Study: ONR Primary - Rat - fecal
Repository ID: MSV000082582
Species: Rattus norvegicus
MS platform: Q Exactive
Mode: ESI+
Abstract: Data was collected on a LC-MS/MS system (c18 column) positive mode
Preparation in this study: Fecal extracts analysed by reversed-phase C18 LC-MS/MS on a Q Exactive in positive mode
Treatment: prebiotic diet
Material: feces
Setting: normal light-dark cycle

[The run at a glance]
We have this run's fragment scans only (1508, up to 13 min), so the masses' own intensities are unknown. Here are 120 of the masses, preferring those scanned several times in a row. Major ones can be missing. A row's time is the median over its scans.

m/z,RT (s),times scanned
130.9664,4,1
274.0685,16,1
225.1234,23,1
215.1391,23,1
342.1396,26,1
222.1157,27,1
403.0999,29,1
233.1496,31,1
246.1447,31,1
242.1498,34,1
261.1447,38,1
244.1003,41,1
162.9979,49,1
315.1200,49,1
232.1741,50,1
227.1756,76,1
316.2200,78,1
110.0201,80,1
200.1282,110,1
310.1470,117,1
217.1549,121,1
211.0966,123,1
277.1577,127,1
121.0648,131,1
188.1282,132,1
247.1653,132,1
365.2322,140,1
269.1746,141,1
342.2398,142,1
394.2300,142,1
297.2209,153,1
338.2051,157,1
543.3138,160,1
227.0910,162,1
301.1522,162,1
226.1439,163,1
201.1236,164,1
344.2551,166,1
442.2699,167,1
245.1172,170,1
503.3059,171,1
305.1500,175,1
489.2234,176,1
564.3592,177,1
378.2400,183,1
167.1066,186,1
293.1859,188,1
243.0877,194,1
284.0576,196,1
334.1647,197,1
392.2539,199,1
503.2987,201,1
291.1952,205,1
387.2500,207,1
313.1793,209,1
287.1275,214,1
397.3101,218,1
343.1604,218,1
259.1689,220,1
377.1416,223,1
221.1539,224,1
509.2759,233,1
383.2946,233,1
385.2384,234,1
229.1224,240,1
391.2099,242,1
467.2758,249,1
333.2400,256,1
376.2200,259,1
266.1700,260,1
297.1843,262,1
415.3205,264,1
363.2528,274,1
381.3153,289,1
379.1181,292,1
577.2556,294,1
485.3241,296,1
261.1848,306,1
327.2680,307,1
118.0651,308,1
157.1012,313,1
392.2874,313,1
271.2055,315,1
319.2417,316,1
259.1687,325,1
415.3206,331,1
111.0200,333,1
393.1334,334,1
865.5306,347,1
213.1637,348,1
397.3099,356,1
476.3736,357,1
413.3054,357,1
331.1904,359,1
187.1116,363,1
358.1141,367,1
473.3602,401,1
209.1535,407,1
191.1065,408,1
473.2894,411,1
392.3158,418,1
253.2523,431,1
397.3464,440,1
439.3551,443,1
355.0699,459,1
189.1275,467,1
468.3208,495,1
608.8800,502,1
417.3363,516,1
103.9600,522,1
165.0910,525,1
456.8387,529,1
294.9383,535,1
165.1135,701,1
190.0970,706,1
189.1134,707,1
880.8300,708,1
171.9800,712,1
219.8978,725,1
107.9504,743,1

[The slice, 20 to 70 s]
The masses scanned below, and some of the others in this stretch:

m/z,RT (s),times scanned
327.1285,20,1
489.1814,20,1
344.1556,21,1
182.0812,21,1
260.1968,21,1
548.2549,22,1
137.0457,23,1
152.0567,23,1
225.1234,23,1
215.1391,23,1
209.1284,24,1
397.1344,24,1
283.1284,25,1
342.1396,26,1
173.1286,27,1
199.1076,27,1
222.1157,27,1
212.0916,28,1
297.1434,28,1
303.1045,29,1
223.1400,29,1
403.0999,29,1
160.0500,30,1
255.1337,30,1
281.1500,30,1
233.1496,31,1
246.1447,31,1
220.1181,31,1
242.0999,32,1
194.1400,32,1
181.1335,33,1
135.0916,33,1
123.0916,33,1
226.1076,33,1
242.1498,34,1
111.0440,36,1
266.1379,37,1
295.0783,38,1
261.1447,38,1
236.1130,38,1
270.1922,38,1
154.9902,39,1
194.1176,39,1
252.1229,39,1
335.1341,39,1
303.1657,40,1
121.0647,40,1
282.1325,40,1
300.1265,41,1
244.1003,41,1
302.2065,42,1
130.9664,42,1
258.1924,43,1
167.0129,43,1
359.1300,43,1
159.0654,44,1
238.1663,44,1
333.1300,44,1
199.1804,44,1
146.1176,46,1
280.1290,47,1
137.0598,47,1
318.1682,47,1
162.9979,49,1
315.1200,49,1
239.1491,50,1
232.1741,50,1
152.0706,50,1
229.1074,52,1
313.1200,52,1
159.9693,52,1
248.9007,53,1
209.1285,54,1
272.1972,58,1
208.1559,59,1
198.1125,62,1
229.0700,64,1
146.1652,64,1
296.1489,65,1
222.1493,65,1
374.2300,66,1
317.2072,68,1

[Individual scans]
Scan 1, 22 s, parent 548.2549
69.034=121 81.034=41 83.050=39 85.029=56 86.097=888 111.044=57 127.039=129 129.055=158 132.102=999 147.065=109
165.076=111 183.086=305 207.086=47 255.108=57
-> Low-mass fragments fit 132.102 C6H14NO2+, 129.055 C6H9O3+, 127.039 C6H7O3+, 86.097 C5H12N+, 69.034 C4H5O+. Possible markers: 86.097 (leucine or isoleucine immonium). Tentative formulas, best first: C21H42NO15+ 0.79.

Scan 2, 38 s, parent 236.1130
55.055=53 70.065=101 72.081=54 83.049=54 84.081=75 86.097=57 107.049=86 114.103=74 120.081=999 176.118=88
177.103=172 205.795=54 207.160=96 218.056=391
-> Best ion formula, uncertain: C9H18NO6+. This scan alone may not settle the call. (p = 0.73).
Possible structures (probability): Methyl 2-acetamido-2-deoxy-glucopyranoside, COC1OC(CO)C(O)C(O)C1NC(C)=O as [M+H]+ 0.10 | 5-(3-carboxypropanoyloxy)pentanoic acid, O=C(O)CCCCOC(=O)CCC(=O)O as [M+NH4]+ 0.04 | something else 0.86

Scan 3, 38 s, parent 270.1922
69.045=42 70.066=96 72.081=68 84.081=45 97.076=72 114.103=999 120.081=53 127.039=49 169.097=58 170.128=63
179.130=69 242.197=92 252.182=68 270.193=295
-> Best ion formula, uncertain: C12H24N5O2+. (p = 0.79) Class: Carboxylic acids and derivatives.

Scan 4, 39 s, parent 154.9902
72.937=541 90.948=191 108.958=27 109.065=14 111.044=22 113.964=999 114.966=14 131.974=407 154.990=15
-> Reads as inorganic or metal-containing ion. (p = 0.80)

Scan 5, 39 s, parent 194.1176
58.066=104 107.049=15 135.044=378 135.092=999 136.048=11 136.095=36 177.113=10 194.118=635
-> Mass differences fit C3H9N to 135.044. Best ion formula, uncertain: C11H16NO2+.

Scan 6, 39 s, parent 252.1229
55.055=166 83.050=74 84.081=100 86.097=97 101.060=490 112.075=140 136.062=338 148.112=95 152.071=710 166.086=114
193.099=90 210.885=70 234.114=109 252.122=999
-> Mass differences fit H2O to 234.114. Low-mass fragments fit 152.071 C8H10NO2+, 136.062 C5H6N5+, 112.075 C6H10NO+, 101.060 C5H9O2+, 55.055 C4H7+. Possible markers: 136.062 (protonated adenine).

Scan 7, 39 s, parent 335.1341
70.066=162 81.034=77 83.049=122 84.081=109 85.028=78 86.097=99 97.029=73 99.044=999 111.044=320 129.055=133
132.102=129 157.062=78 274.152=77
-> Low-mass fragments fit 132.102 C6H14NO2+, 129.055 C6H9O3+, 111.044 C6H7O2+, 99.044 C5H7O2+, 70.066 C4H8N+. Possible markers: 70.066 (proline immonium). Tentative formulas, best first: C15H19N4O5+ 0.09.

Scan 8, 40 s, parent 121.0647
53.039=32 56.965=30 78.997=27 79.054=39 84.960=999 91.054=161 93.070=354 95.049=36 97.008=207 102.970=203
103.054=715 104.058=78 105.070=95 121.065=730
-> Mass differences fit H2O to 103.054, CO to 93.070, CH2O to 91.054. The ion is C8H9O+.

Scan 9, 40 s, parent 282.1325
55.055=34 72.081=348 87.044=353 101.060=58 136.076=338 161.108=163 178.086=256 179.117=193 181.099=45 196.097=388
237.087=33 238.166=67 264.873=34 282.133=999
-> Mass differences fit C6H10O4 to 136.076. Best ion formula, uncertain: C14H20NO5+. This scan alone may not settle the call. (p = 0.79).
Possible structures for C14H19NO5 [M+H]+ (probability): Sanfetrinem, COC1CCCC2C1=C(C(=O)O)N1C(=O)C(C(C)O)C21 0.37 | COC1CCC2C(=C(C(=O)O)N3C(=O)C(C(C)O)C23)C1 0.06 | something else 0.57

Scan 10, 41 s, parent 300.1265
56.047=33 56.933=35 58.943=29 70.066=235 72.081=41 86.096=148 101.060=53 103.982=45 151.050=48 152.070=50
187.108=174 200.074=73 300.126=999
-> Low-mass fragments fit 101.060 C5H9O2+, 86.096 C5H12N+, 72.081 C4H10N+, 70.066 C4H8N+. Possible markers: 86.096 (leucine or isoleucine immonium), 70.066 (proline immonium).

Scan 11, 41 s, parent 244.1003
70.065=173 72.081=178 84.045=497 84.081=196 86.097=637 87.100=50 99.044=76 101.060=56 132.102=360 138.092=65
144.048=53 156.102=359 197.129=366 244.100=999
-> Low-mass fragments fit 156.102 C8H14NO2+, 132.102 C6H14NO2+, 86.097 C5H12N+, 84.081 C5H10N+, 84.045 C4H6NO+. Possible markers: 86.097 (leucine or isoleucine immonium), 84.081 (lysine or pipecolate immonium), 84.045 (glutamate or glutamine fragment).

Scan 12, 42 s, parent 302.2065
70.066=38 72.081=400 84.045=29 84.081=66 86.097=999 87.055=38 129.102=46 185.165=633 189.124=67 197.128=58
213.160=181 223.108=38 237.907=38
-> Tentatively Ile-Val-Ala, CCC(C)C(N)C(=O)NC(C(=O)NC(C)C(=O)O)C(C)C or a related isomer (C14H27N3O4, [M+H]+). (p = 0.51). Class: Polypeptides.
Possible structures for C14H27N3O4 [M+H]+ (probability): Ile-Val-Ala, CCC(C)C(N)C(=O)NC(C(=O)NC(C)C(=O)O)C(C)C 0.24 | Val-Ile-Ala, CCC(C)C(NC(=O)C(N)C(C)C)C(=O)NC(C)C(=O)O 0.04 | Leu-Val-Ala, CC(C)CC(N)C(=O)NC(C(=O)NC(C)C(=O)O)C(C)C 0.03 | something else 0.69

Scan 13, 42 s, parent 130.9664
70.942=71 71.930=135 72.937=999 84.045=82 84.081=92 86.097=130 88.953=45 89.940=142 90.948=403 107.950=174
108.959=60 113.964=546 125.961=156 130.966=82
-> Reads as inorganic or metal-containing ion. (p = 0.80)

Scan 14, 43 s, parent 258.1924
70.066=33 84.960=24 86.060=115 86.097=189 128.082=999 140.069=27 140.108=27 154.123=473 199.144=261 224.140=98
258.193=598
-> Likely formula C11H23N5O2 ([M+H]+, ion C11H24N5O2+). (p = 0.86). Class: Carboxylic acids and derivatives.
Possible structures for C11H23N5O2 [M+H]+ (probability): CC(C)CC(NC(=O)CCCN=C(N)N)C(N)=O (in silico) 0.12 | CCC(C)C(NC(=O)CCCN=C(N)N)C(N)=O (in silico) 0.05 | something else 0.83

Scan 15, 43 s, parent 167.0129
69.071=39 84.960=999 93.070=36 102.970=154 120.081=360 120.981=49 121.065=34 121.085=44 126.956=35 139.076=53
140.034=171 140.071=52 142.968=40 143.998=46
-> Reads as calcium adduct ion (CaC5H7N2O2+). (p = 0.86)

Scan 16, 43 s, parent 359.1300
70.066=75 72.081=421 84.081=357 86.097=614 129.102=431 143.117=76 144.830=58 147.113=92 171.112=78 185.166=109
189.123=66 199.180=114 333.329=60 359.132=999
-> Low-mass fragments fit 147.113 C6H15N2O2+, 129.102 C6H13N2O+, 86.097 C5H12N+, 84.081 C5H10N+, 72.081 C4H10N+. Possible markers: 86.097 (leucine or isoleucine immonium), 84.081 (lysine or pipecolate immonium). Tentative formulas, best first: C11H23N2O11+ 0.22.

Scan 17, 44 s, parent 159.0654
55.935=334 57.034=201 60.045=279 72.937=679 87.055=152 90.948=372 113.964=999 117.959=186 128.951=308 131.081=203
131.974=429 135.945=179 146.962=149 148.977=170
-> Best ion formula, uncertain: C7H11O4+. The call may need more than this one scan. Much of the strong signal is not assigned to this ion.

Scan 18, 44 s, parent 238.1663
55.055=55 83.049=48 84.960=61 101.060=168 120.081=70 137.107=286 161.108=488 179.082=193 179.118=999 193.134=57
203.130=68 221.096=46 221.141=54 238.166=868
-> Best ion formula, uncertain: C11H20N5O+. (p = 0.69) Class: Diazines.

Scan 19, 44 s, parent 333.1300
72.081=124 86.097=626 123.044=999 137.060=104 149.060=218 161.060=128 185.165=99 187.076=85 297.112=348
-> Low-mass fragments fit 123.044 C7H7O2+, 86.097 C5H12N+, 72.081 C4H10N+. Possible markers: 86.097 (leucine or isoleucine immonium).

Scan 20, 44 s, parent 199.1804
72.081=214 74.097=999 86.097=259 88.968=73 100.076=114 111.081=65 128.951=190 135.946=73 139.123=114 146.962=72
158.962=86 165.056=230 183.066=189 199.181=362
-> Likely formula C11H22N2O ([M+H]+, ion C11H23N2O+). (p = 0.75).
Possible structures for C11H22N2O [M+H]+ (probability): 3-cyclohexyl-1,1-diethylurea, CCN(CC)C(=O)NC1CCCCC1 0.10 | something else 0.90

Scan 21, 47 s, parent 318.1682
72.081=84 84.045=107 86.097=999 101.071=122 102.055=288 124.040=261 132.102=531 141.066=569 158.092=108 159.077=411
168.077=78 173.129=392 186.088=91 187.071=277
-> Low-mass fragments fit 173.129 C8H17N2O2+, 159.077 C6H11N2O3+, 141.066 C6H9N2O2+, 132.102 C6H14NO2+, 86.097 C5H12N+. Possible markers: 86.097 (leucine or isoleucine immonium).

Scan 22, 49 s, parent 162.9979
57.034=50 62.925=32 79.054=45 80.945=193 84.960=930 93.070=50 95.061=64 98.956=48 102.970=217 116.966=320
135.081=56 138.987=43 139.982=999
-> Reads as inorganic or metal-containing ion. (p = 0.80)

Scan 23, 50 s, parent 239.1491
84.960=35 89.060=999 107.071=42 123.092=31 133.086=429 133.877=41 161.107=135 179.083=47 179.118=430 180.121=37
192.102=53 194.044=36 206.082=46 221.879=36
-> Likely pentaethylene glycol, OCCOCCOCCOCCOCCO or a close isomer (C10H22O6, [M+H]+). (p = 0.70).
Possible structures for C10H22O6 [M+H]+ (probability): pentaethylene glycol, OCCOCCOCCOCCOCCO 0.48 | something else 0.52

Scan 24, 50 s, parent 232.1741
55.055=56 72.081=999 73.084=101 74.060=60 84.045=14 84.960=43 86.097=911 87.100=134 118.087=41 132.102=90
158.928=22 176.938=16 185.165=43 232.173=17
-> Tentatively ValylIsoleucine, CCC(C)C(NC(=O)C(N)C(C)C)C(=O)O or a related isomer (C11H22N2O3, [M+H]+). (p = 0.51) Class: Carboxylic acids and derivatives. What was isolated is the M+1 isotope of that ion.

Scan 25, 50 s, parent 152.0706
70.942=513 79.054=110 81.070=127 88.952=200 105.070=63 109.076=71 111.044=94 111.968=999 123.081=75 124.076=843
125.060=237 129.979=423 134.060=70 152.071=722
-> Mass differences fit HCN to 125.060, CO to 124.076. The ion is C8H10NO2+. Another ion of the same compound would help confirm this.

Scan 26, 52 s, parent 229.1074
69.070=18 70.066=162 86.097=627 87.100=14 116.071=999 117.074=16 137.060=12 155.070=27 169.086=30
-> Low-mass fragments fit 86.097 C5H12N+, 70.066 C4H8N+. Possible markers: 86.097 (leucine or isoleucine immonium), 70.066 (proline immonium).

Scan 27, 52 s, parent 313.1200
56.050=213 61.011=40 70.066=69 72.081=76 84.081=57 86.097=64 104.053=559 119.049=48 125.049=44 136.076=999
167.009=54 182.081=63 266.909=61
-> Tentatively Tyr-Met, CSCCC(NC(=O)C(N)Cc1ccc(O)cc1)C(=O)O or a related isomer (C14H20N2O4S, [M+H]+). (p = 0.64) Class: Carboxylic acids and derivatives.

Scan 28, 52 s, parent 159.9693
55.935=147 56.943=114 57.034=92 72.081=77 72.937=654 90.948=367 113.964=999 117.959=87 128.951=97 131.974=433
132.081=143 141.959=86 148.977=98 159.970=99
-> Reads as inorganic or metal-containing ion. (p = 0.80)

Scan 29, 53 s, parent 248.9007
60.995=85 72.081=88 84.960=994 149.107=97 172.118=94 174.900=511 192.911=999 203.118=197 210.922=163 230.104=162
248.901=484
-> Reads as inorganic or metal-containing ion. (p = 0.80)

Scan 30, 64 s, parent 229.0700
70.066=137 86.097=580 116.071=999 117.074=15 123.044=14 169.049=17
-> Low-mass fragments fit 70.066 C4H8N+.

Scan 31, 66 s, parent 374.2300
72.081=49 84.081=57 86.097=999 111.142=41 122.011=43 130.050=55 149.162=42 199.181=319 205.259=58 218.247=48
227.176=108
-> Tentatively Ile-Ile-Glu, CCC(C)C(N)C(=O)NC(C(=O)NC(CCC(=O)O)C(=O)O)C(C)CC or a related isomer (C17H31N3O6, [M+H]+). (p = 0.51).
Possible structures for C17H31N3O6 [M+H]+ (probability): Ile-Ile-Glu, CCC(C)C(N)C(=O)NC(C(=O)NC(CCC(=O)O)C(=O)O)C(C)CC 0.16 | Leu-Leu-Glu, CC(C)CC(N)C(=O)NC(CC(C)C)C(=O)NC(CCC(=O)O)C(=O)O 0.10 | Ile-Leu-Glu, CCC(C)C(N)C(=O)NC(CC(C)C)C(=O)NC(CCC(=O)O)C(=O)O 0.07 | Leu-Ile-Glu, CCC(C)C(NC(=O)C(N)CC(C)C)C(=O)NC(CCC(=O)O)C(=O)O 0.05 | something else 0.62

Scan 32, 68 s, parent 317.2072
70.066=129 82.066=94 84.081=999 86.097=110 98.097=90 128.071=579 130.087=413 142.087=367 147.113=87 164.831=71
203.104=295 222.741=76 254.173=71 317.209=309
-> Likely formula C15H28N2O5 ([M+H]+, ion C15H29N2O5+). (p = 0.87) Class: Carboxylic acids and derivatives.

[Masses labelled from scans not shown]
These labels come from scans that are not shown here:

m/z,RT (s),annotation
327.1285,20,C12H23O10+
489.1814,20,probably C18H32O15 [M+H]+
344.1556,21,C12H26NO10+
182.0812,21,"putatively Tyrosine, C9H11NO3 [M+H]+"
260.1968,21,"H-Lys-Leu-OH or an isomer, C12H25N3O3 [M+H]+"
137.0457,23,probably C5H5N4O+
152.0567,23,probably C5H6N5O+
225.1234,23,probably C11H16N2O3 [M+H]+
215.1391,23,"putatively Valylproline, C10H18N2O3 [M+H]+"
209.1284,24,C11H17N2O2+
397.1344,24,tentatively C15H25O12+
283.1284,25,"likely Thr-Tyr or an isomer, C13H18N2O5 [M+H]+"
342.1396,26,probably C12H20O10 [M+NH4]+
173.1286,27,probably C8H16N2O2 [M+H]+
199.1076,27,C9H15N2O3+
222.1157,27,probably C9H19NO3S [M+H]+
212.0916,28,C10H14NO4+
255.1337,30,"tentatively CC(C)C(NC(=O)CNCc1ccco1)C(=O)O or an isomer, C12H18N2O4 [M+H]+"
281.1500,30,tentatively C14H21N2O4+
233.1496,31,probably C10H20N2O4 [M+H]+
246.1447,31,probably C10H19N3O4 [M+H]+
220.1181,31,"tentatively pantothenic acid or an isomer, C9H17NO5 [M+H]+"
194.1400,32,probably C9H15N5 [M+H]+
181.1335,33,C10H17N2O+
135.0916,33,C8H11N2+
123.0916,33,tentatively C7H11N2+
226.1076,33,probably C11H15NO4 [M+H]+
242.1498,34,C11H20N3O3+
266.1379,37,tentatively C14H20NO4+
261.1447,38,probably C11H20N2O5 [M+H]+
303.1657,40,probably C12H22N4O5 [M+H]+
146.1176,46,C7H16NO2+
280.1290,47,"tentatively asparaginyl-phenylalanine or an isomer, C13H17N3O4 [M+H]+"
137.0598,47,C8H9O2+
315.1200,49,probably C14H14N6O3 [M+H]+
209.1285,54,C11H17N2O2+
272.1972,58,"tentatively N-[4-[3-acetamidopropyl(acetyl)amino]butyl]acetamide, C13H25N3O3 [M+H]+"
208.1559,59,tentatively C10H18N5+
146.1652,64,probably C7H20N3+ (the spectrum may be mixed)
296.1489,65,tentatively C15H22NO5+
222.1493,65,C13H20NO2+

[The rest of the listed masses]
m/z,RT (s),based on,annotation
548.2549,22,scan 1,unassigned
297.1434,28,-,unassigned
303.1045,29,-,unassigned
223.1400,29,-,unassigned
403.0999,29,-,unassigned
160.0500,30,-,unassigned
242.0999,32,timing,probably [M+Na]+ of the molecule that gives 220.1181 (tentatively pantothenic acid or an isomer)
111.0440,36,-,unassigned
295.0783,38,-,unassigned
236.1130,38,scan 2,tentatively C9H18NO6+
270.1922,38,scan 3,tentatively C12H24N5O2+
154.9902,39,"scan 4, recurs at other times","probably an inorganic or metal-containing ion (perhaps background, or a peak's tail)"
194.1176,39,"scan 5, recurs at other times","tentatively C11H16NO2+ (perhaps background, or a peak's tail)"
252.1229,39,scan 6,unassigned
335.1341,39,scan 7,unassigned
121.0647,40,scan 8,probably C8H9O+
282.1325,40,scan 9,tentatively C14H20NO5+
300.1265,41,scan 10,unassigned
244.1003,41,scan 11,unassigned
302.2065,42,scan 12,"tentatively Ile-Val-Ala or an isomer, C14H27N3O4 [M+H]+"
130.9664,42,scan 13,probably an inorganic or metal-containing ion
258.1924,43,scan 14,probably C11H23N5O2 [M+H]+
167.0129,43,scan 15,probably a calcium adduct ion
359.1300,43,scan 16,unassigned
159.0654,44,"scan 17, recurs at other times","tentatively C7H11O4+ (the spectrum may be mixed) (perhaps background, or a peak's tail)"
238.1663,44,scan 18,tentatively C11H20N5O+
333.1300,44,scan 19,unassigned
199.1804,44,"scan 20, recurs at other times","probably C11H22N2O [M+H]+ (perhaps background, or a peak's tail)"
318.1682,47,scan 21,unassigned
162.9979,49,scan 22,probably an inorganic or metal-containing ion
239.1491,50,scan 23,"likely pentaethylene glycol or an isomer, C10H22O6 [M+H]+, usually a lab contaminant"
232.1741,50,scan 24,perhaps an isotope peak of C11H23N2O3+
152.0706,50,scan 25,probably C8H10NO2+
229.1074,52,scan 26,unassigned
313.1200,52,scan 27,"tentatively Tyr-Met or an isomer, C14H20N2O4S [M+H]+"
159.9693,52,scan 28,probably an inorganic or metal-containing ion
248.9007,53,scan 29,probably an inorganic or metal-containing ion
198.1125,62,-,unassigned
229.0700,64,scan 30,unassigned
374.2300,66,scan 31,"tentatively Ile-Ile-Glu or an isomer, C17H31N3O6 [M+H]+"
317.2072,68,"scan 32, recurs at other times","probably C15H28N2O5 [M+H]+ (perhaps background, or a peak's tail)"

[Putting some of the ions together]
- At 31 s, 2 masses probably come from one molecule, tentatively pantothenic acid or an isomer (C9H17NO5): 220.1181 [M+H]+ and 242.0999 [M+Na]+.